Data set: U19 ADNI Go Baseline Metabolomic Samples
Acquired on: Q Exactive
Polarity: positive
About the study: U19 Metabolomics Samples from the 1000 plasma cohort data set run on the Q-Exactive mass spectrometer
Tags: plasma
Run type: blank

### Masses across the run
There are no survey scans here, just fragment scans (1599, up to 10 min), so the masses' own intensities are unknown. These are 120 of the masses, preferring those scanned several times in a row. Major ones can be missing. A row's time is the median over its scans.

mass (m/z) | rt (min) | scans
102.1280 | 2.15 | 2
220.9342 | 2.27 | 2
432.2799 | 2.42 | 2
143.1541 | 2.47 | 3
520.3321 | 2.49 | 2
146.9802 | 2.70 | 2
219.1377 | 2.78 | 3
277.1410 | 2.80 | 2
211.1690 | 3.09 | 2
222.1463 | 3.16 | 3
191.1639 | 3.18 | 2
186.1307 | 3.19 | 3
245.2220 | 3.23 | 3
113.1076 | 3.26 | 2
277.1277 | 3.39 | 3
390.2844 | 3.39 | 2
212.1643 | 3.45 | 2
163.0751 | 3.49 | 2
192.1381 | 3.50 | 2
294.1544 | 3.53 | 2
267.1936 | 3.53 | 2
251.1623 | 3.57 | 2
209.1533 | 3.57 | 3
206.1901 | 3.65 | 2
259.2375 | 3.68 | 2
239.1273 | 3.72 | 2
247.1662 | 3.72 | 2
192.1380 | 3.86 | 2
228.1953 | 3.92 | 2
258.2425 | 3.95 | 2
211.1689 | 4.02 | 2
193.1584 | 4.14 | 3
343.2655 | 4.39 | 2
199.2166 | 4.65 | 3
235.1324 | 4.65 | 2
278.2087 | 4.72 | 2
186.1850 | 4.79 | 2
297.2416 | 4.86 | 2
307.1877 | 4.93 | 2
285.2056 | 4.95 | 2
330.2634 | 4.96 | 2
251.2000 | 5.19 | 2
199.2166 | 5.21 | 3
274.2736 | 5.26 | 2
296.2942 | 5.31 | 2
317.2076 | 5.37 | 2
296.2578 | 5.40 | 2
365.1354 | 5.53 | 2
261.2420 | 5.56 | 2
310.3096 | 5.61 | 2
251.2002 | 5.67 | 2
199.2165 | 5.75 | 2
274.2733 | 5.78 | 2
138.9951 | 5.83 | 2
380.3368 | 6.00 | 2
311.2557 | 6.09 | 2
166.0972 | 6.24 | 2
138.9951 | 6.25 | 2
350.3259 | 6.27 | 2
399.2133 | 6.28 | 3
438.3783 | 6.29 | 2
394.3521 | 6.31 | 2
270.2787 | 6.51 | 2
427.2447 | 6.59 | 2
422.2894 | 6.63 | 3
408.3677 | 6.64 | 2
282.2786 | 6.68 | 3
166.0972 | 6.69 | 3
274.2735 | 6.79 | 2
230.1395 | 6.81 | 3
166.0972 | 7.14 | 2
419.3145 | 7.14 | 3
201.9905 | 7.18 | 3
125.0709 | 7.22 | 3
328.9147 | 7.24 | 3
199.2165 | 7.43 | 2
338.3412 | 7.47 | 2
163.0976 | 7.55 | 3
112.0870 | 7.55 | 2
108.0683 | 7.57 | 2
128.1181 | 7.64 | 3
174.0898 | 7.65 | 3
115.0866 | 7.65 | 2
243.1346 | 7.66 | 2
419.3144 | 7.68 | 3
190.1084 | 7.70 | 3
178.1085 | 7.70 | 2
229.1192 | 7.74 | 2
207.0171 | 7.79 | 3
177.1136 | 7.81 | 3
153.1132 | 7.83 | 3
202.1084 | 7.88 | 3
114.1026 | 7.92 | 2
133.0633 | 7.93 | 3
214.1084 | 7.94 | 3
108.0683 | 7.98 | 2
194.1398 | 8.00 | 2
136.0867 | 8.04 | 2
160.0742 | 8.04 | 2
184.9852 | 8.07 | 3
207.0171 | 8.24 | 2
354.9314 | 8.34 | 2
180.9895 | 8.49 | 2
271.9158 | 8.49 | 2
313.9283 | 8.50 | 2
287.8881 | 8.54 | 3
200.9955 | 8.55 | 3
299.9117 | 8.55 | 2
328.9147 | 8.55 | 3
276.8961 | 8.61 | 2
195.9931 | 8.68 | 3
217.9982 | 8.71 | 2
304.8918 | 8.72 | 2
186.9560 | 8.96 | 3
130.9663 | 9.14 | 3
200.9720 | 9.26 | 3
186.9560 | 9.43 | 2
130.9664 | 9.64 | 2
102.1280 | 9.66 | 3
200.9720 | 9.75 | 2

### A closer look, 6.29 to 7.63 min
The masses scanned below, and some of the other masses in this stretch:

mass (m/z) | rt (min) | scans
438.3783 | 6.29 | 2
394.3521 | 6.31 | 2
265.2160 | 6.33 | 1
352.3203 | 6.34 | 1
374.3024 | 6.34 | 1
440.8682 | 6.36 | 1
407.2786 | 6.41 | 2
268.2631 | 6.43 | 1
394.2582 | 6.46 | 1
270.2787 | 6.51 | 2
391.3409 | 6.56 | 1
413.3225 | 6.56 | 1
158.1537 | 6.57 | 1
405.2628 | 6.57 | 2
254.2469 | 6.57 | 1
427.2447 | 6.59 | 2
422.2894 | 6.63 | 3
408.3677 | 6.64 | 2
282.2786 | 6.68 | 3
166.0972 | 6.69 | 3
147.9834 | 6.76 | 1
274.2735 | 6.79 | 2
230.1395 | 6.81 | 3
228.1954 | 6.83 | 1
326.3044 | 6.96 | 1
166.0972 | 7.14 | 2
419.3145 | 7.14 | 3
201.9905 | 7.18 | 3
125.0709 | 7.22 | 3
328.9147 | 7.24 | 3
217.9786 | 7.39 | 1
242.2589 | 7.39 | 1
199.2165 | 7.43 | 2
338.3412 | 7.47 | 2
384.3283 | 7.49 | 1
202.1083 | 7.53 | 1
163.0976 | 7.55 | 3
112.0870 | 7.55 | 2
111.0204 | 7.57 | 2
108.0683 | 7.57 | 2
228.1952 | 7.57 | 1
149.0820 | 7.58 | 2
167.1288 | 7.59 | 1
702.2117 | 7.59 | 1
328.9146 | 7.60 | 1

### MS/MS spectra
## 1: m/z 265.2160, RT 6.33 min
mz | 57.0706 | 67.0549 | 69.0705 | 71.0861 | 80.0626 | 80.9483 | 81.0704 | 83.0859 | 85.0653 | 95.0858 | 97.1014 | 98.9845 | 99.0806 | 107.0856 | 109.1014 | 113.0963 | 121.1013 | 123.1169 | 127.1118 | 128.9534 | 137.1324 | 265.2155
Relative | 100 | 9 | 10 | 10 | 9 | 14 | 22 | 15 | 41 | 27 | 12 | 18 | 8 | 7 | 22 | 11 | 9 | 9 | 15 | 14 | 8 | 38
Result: The ion is C17H29O2+. Possibly formed in the source.
Peaks: 57.0706: C4H9+ | 67.0549: C5H7+ | 69.0705: C5H9+ | 71.0861: C5H11+ | 81.0704: C6H9+ | 83.0859: C6H11+ | 85.0653: C5H9O+ | 95.0858: C7H11+ | 97.1014: C7H13+ | 99.0806: C6H11O+ | 107.0856: C8H11+ | 109.1014: C8H13+ | 113.0963: C7H13O+ | 121.1013: C9H13+ | 123.1169: C9H15+ | 127.1118: C8H15O+ | 137.1324: C10H17+ | 265.2155: precursor

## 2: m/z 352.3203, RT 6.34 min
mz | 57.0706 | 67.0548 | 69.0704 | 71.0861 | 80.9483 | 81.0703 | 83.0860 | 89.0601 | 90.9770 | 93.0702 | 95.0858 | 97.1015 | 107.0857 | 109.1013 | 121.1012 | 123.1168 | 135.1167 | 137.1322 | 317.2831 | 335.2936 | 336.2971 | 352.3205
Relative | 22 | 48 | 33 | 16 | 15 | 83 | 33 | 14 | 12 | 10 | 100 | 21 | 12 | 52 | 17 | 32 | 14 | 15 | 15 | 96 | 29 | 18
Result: Tentatively the lipid FA 22:3 (C22H38O2, [M+NH4]+).
Peaks: 57.0706: C4H9+ | 67.0548: C5H7+ | 69.0704: C5H9+ | 71.0861: C5H11+ | 81.0703: C6H9+ | 83.0860: C6H11+ | 93.0702: C7H9+ | 95.0858: C7H11+ | 97.1015: C7H13+ | 107.0857: C8H11+ | 109.1013: C8H13+ | 121.1012: C9H13+ | 123.1168: C9H15+ | 135.1167: C10H15+ | 137.1322: C10H17+ | 352.3205: precursor

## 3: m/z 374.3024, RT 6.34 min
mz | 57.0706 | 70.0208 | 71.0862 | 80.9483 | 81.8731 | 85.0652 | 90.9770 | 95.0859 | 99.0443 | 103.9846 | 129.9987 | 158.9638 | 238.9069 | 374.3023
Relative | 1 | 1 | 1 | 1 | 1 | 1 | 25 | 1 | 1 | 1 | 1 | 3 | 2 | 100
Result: The ion is C22H41NNaO2+. Another ion of the same compound would help confirm this.

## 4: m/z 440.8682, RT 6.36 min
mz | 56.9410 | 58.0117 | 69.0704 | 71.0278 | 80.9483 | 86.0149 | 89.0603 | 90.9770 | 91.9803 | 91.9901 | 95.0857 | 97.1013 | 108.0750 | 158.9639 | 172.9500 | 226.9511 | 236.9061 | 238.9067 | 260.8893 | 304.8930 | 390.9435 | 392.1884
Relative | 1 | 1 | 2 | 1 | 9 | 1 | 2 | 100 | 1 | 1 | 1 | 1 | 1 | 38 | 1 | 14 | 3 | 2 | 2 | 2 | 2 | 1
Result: Reads as inorganic or metal-containing ion.

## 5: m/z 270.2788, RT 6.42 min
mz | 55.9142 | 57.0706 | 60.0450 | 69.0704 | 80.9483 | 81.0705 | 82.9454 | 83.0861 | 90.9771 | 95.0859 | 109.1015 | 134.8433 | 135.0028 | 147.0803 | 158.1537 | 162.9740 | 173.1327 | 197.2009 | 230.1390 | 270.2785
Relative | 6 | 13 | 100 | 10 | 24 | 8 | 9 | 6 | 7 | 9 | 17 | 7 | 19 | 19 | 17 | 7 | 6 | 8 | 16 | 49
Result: C17H36NO+; most likely C17H35NO as [M+H]+. No structure assigned.
Peaks: 57.0706: C4H9+ | 60.0450: C2H6NO+ | 69.0704: C5H9+ | 81.0705: C6H9+ | 83.0861: C6H11+ | 95.0859: C7H11+ | 109.1015: C8H13+ | 158.1537: C9H20NO+ | 270.2785: precursor

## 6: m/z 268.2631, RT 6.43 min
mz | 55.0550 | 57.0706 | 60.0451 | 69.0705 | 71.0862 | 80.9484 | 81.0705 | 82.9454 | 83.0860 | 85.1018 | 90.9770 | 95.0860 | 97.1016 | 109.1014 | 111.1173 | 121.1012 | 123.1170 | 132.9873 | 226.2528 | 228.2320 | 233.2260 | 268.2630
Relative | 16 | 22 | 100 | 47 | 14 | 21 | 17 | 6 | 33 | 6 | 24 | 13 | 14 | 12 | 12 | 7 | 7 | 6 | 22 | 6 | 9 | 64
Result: The ion is C17H34NO+.
Peaks: 55.0550: C4H7+ | 57.0706: C4H9+ | 60.0451: C2H6NO+ | 69.0705: C5H9+ | 71.0862: C5H11+ | 81.0705: C6H9+ | 83.0860: C6H11+ | 85.1018: C6H13+ | 95.0860: C7H11+ | 97.1016: C7H13+ | 109.1014: C8H13+ | 111.1173: C8H15+ | 121.1012: C9H13+ | 123.1170: C9H15+ | 226.2528: C15H32N+ (C2H2O lost) | 228.2320: C14H30NO+ (C3H4 lost) | 233.2260: C17H29+ (H2O + NH3 lost) | 268.2630: precursor

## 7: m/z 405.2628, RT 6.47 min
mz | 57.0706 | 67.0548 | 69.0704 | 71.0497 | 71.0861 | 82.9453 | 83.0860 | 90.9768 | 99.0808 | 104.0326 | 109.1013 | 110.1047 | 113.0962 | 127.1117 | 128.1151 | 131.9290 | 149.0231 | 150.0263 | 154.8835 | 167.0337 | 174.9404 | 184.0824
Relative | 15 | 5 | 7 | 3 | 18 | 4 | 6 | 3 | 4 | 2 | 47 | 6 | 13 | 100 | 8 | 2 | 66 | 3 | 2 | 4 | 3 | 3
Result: C24H37O5+; most likely C24H36O5 as [M+H]+. No structure assigned. Class: Benzene and substituted derivatives.
Peaks: 57.0706: C4H9+ | 67.0548: C5H7+ | 69.0704: C5H9+ | 71.0861: C5H11+ | 83.0860: C6H11+ | 109.1013: C8H13+ | 113.0962: C7H13O+ | 127.1117: C8H15O+ | 149.0231: C8H5O3+

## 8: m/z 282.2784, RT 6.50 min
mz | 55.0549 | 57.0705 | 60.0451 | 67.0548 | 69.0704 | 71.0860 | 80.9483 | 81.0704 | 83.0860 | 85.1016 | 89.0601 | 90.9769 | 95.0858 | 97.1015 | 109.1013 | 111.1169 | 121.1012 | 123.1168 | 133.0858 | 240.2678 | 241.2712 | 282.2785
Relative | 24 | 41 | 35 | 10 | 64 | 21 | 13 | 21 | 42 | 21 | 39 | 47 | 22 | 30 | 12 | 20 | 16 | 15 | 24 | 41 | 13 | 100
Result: The ion is C18H36NO+.
Peaks: 55.0549: C4H7+ | 57.0705: C4H9+ | 60.0451: C2H6NO+ | 67.0548: C5H7+ | 69.0704: C5H9+ | 71.0860: C5H11+ | 81.0704: C6H9+ | 83.0860: C6H11+ | 85.1016: C6H13+ | 95.0858: C7H11+ | 97.1015: C7H13+ | 109.1013: C8H13+ | 111.1169: C8H15+ | 121.1012: C9H13+ | 123.1168: C9H15+ | 282.2785: precursor
Candidates, with the chance of each: N-[(E)-hexadec-2-enyl]acetamide, CCCCCCCCCCCCCC=CCNC(C)=O as [M+H]+ (44%) | N-[(2S,3R)-3-hydroxyhexadecan-2-yl]acetamide, CCCCCCCCCCCCCC(O)C(C)NC(C)=O as [M+H-H2O]+ (8%) | something else (48%)

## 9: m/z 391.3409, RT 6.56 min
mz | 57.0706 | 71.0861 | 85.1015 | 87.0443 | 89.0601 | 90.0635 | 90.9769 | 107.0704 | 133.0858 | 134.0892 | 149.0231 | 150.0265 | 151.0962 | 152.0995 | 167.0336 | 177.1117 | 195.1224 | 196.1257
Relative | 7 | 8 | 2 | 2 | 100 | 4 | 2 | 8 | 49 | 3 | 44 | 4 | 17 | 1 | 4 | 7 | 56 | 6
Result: Tentatively 2-[2-[2-(2-tetradecoxyethoxy)ethoxy]ethoxy]ethanol, CCCCCCCCCCCCCCOCCOCCOCCOCCO or a related isomer (C22H46O5, [M+H]+). Class: Organooxygen compounds.
Peaks: 57.0706: C4H9+ | 71.0861: C5H11+ | 107.0704: C4H11O3+ | 151.0962: C6H15O4+ | 195.1224: C8H19O5+

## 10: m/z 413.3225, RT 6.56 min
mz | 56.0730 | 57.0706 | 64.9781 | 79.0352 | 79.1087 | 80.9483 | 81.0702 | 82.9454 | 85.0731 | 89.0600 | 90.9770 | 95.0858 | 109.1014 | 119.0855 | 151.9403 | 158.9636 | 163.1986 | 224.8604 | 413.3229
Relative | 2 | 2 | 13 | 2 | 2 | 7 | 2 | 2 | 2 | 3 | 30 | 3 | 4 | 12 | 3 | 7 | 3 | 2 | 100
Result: Elutes with scan 9, and the two masses fit one molecule, C22H46O5, as [M+H]+ there and [M+Na]+ here. The ion is then C22H46NaO5+.

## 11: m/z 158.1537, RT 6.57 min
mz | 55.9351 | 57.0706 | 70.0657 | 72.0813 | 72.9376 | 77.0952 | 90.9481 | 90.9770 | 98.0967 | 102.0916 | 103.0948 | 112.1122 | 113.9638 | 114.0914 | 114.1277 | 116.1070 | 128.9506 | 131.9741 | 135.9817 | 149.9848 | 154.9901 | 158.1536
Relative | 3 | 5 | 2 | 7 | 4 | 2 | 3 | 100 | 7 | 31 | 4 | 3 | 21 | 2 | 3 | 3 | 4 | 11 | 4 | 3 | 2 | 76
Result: C9H20NO+; most likely C9H19NO as [M+H]+. No structure assigned. Much of the strong signal is not assigned to this ion.

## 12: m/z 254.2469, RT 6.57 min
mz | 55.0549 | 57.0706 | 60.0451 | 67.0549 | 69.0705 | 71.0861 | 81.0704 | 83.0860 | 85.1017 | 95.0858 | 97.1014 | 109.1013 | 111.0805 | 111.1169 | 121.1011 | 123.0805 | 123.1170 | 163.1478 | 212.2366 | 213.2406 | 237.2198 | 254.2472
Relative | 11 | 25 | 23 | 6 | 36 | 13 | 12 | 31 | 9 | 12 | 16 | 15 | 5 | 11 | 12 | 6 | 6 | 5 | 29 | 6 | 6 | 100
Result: The ion is C16H32NO+.
Peaks: 55.0549: C4H7+ | 57.0706: C4H9+ | 60.0451: C2H6NO+ | 67.0549: C5H7+ | 69.0705: C5H9+ | 71.0861: C5H11+ | 81.0704: C6H9+ | 83.0860: C6H11+ | 85.1017: C6H13+ | 95.0858: C7H11+ | 97.1014: C7H13+ | 109.1013: C8H13+ | 111.0805: C7H11O+ | 111.1169: C8H15+ | 121.1011: C9H13+ | 123.0805: C8H11O+ | 123.1170: C9H15+ | 254.2472: precursor

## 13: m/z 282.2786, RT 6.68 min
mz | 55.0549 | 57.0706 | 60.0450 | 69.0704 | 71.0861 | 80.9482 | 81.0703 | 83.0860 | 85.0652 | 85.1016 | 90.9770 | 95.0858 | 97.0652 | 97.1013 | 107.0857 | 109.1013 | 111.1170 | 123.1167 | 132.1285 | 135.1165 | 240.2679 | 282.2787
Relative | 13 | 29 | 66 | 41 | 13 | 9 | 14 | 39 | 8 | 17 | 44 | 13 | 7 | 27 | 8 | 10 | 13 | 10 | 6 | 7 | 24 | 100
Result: The ion is C18H36NO+.
Peaks: 55.0549: C4H7+ | 57.0706: C4H9+ | 60.0450: C2H6NO+ | 69.0704: C5H9+ | 71.0861: C5H11+ | 81.0703: C6H9+ | 83.0860: C6H11+ | 85.0652: C5H9O+ | 85.1016: C6H13+ | 95.0858: C7H11+ | 97.0652: C6H9O+ | 97.1013: C7H13+ | 107.0857: C8H11+ | 109.1013: C8H13+ | 111.1170: C8H15+ | 123.1167: C9H15+ | 135.1165: C10H15+ | 282.2787: precursor
Candidates, with the chance of each: N-[(E)-hexadec-2-enyl]acetamide, CCCCCCCCCCCCCC=CCNC(C)=O as [M+H]+ (44%) | N-[(2S,3R)-3-hydroxyhexadecan-2-yl]acetamide, CCCCCCCCCCCCCC(O)C(C)NC(C)=O as [M+H-H2O]+ (8%) | something else (48%)

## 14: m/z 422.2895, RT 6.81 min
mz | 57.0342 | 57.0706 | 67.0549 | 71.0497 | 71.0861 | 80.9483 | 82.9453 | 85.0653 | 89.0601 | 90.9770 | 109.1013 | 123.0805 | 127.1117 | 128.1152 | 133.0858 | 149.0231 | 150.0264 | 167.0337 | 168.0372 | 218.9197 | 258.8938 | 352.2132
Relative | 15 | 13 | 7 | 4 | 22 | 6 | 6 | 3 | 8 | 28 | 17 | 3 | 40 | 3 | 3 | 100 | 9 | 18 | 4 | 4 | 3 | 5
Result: This mass peaks at the same time as that of scan 7, and together they fit one molecule, C24H36O5, as [M+H]+ there and [M+NH4]+ here. The ion is then C24H40NO5+.
Peaks: 57.0342: C3H5O+ | 57.0706: C4H9+ | 67.0549: C5H7+ | 71.0497: C4H7O+ | 71.0861: C5H11+ | 109.1013: C8H13+ | 127.1117: C8H15O+ | 149.0231: C8H5O3+ | 167.0337: C8H7O4+ | 352.2132: C19H30NO5+ (C5H10 lost)

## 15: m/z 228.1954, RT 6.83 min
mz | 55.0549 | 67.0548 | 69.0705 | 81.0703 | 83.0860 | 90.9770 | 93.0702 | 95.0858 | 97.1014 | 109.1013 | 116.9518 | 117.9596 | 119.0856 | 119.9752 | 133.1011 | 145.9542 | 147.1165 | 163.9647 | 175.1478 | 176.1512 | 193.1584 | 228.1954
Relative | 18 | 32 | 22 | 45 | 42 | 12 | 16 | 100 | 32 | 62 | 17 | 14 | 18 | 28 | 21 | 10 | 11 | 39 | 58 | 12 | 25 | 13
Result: The ion is C13H26NO2+. Class: Fatty Acyls.
Peaks: 55.0549: C4H7+ | 67.0548: C5H7+ | 69.0705: C5H9+ | 81.0703: C6H9+ | 83.0860: C6H11+ | 93.0702: C7H9+ | 95.0858: C7H11+ | 97.1014: C7H13+ | 109.1013: C8H13+ | 119.0856: C9H11+ | 133.1011: C10H13+ | 147.1165: C11H15+ | 175.1478: C13H19+ (2 H2O + NH3 lost) | 193.1584: C13H21O+ (H2O + NH3 lost) | 228.1954: precursor

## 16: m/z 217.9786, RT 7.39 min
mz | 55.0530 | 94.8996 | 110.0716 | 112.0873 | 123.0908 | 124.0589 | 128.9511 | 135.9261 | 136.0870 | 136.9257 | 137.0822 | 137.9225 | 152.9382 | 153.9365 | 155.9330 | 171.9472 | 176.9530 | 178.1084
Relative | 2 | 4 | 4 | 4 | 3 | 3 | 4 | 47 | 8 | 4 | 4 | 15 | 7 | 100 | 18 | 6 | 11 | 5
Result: Reads as inorganic or metal-containing ion.

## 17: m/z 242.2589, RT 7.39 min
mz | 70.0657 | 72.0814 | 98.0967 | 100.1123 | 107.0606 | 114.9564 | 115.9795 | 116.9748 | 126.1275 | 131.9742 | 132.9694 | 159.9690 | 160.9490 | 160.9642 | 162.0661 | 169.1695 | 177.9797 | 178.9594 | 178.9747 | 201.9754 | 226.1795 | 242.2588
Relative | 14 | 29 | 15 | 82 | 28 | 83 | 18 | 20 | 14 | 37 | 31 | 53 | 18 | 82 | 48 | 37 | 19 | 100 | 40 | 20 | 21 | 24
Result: The ion is C14H32N3+. Another ion of the same compound would help confirm this. Much of the strong signal is not assigned to this ion.

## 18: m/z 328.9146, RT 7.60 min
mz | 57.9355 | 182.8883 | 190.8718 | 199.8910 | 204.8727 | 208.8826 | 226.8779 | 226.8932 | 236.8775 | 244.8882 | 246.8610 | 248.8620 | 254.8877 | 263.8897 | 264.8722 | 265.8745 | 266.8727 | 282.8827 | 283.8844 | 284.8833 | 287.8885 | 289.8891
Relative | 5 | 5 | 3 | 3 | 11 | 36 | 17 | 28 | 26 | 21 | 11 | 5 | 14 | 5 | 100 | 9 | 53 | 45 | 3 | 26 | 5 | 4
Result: Reads as inorganic or metal-containing ion.

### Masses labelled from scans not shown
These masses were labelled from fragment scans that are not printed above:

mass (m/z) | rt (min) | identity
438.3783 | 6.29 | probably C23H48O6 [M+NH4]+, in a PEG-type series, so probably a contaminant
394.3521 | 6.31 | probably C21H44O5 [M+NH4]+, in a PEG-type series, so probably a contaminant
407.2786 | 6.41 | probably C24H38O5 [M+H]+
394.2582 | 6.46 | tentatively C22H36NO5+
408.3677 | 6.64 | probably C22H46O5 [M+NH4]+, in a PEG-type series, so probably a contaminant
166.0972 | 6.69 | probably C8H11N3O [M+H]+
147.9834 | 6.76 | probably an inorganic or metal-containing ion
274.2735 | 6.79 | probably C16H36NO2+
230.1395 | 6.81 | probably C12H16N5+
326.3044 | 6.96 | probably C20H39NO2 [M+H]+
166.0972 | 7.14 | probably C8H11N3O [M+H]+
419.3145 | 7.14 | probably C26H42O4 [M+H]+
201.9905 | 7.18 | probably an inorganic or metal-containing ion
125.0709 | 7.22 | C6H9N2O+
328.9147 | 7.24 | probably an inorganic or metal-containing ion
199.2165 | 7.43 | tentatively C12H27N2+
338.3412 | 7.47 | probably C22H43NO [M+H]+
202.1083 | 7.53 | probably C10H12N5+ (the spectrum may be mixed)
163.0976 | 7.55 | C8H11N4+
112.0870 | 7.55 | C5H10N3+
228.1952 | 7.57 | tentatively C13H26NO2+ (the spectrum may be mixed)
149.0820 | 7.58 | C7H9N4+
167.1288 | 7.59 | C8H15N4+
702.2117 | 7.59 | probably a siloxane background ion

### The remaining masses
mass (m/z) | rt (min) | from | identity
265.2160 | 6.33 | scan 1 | probably C17H29O2+
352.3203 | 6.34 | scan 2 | tentatively FA 22:3, C22H38O2 [M+NH4]+
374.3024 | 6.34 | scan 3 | probably C22H41NNaO2+
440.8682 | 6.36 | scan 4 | probably an inorganic or metal-containing ion
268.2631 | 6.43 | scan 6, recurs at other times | C17H34NO+ (perhaps background, or a peak's tail)
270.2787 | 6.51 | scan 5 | probably C17H35NO [M+H]+
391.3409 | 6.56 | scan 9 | tentatively 2-[2-[2-(2-tetradecoxyethoxy)ethoxy]ethoxy]ethanol or an isomer, C22H46O5 [M+H]+, usually a lab contaminant
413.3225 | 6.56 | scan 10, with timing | probably [M+Na]+ of the molecule that gives 391.3409 (C22H46O5), usually a lab contaminant
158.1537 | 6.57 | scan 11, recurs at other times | probably C9H19NO [M+H]+ (the spectrum may be mixed) (perhaps background, or a peak's tail)
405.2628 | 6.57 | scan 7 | probably C24H36O5 [M+H]+
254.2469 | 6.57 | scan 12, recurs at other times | C16H32NO+ (perhaps background, or a peak's tail)
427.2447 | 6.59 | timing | probably [M+Na]+ of the molecule that gives 405.2628 (C24H36O5)
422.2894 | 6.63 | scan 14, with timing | probably [M+NH4]+ of the molecule that gives 405.2628 (C24H36O5)
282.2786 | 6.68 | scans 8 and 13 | C18H36NO+
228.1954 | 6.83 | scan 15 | C13H26NO2+
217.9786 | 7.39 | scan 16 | probably an inorganic or metal-containing ion
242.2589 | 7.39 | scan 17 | probably C14H32N3+ (the spectrum may be mixed)
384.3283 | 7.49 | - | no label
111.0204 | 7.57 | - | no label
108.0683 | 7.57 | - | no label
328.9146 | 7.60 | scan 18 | probably an inorganic or metal-containing ion

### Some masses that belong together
- At 6.56 min, 2 masses probably come from one molecule, tentatively 2-[2-[2-(2-tetradecoxyethoxy)ethoxy]ethoxy]ethanol or an isomer (C22H46O5), usually a lab contaminant: 391.3409 [M+H]+ and 413.3225 [M+Na]+.
- At 6.57 min, 3 masses probably come from one molecule, C24H36O5: 405.2628 [M+H]+, 427.2447 [M+Na]+ and 422.2894 [M+NH4]+.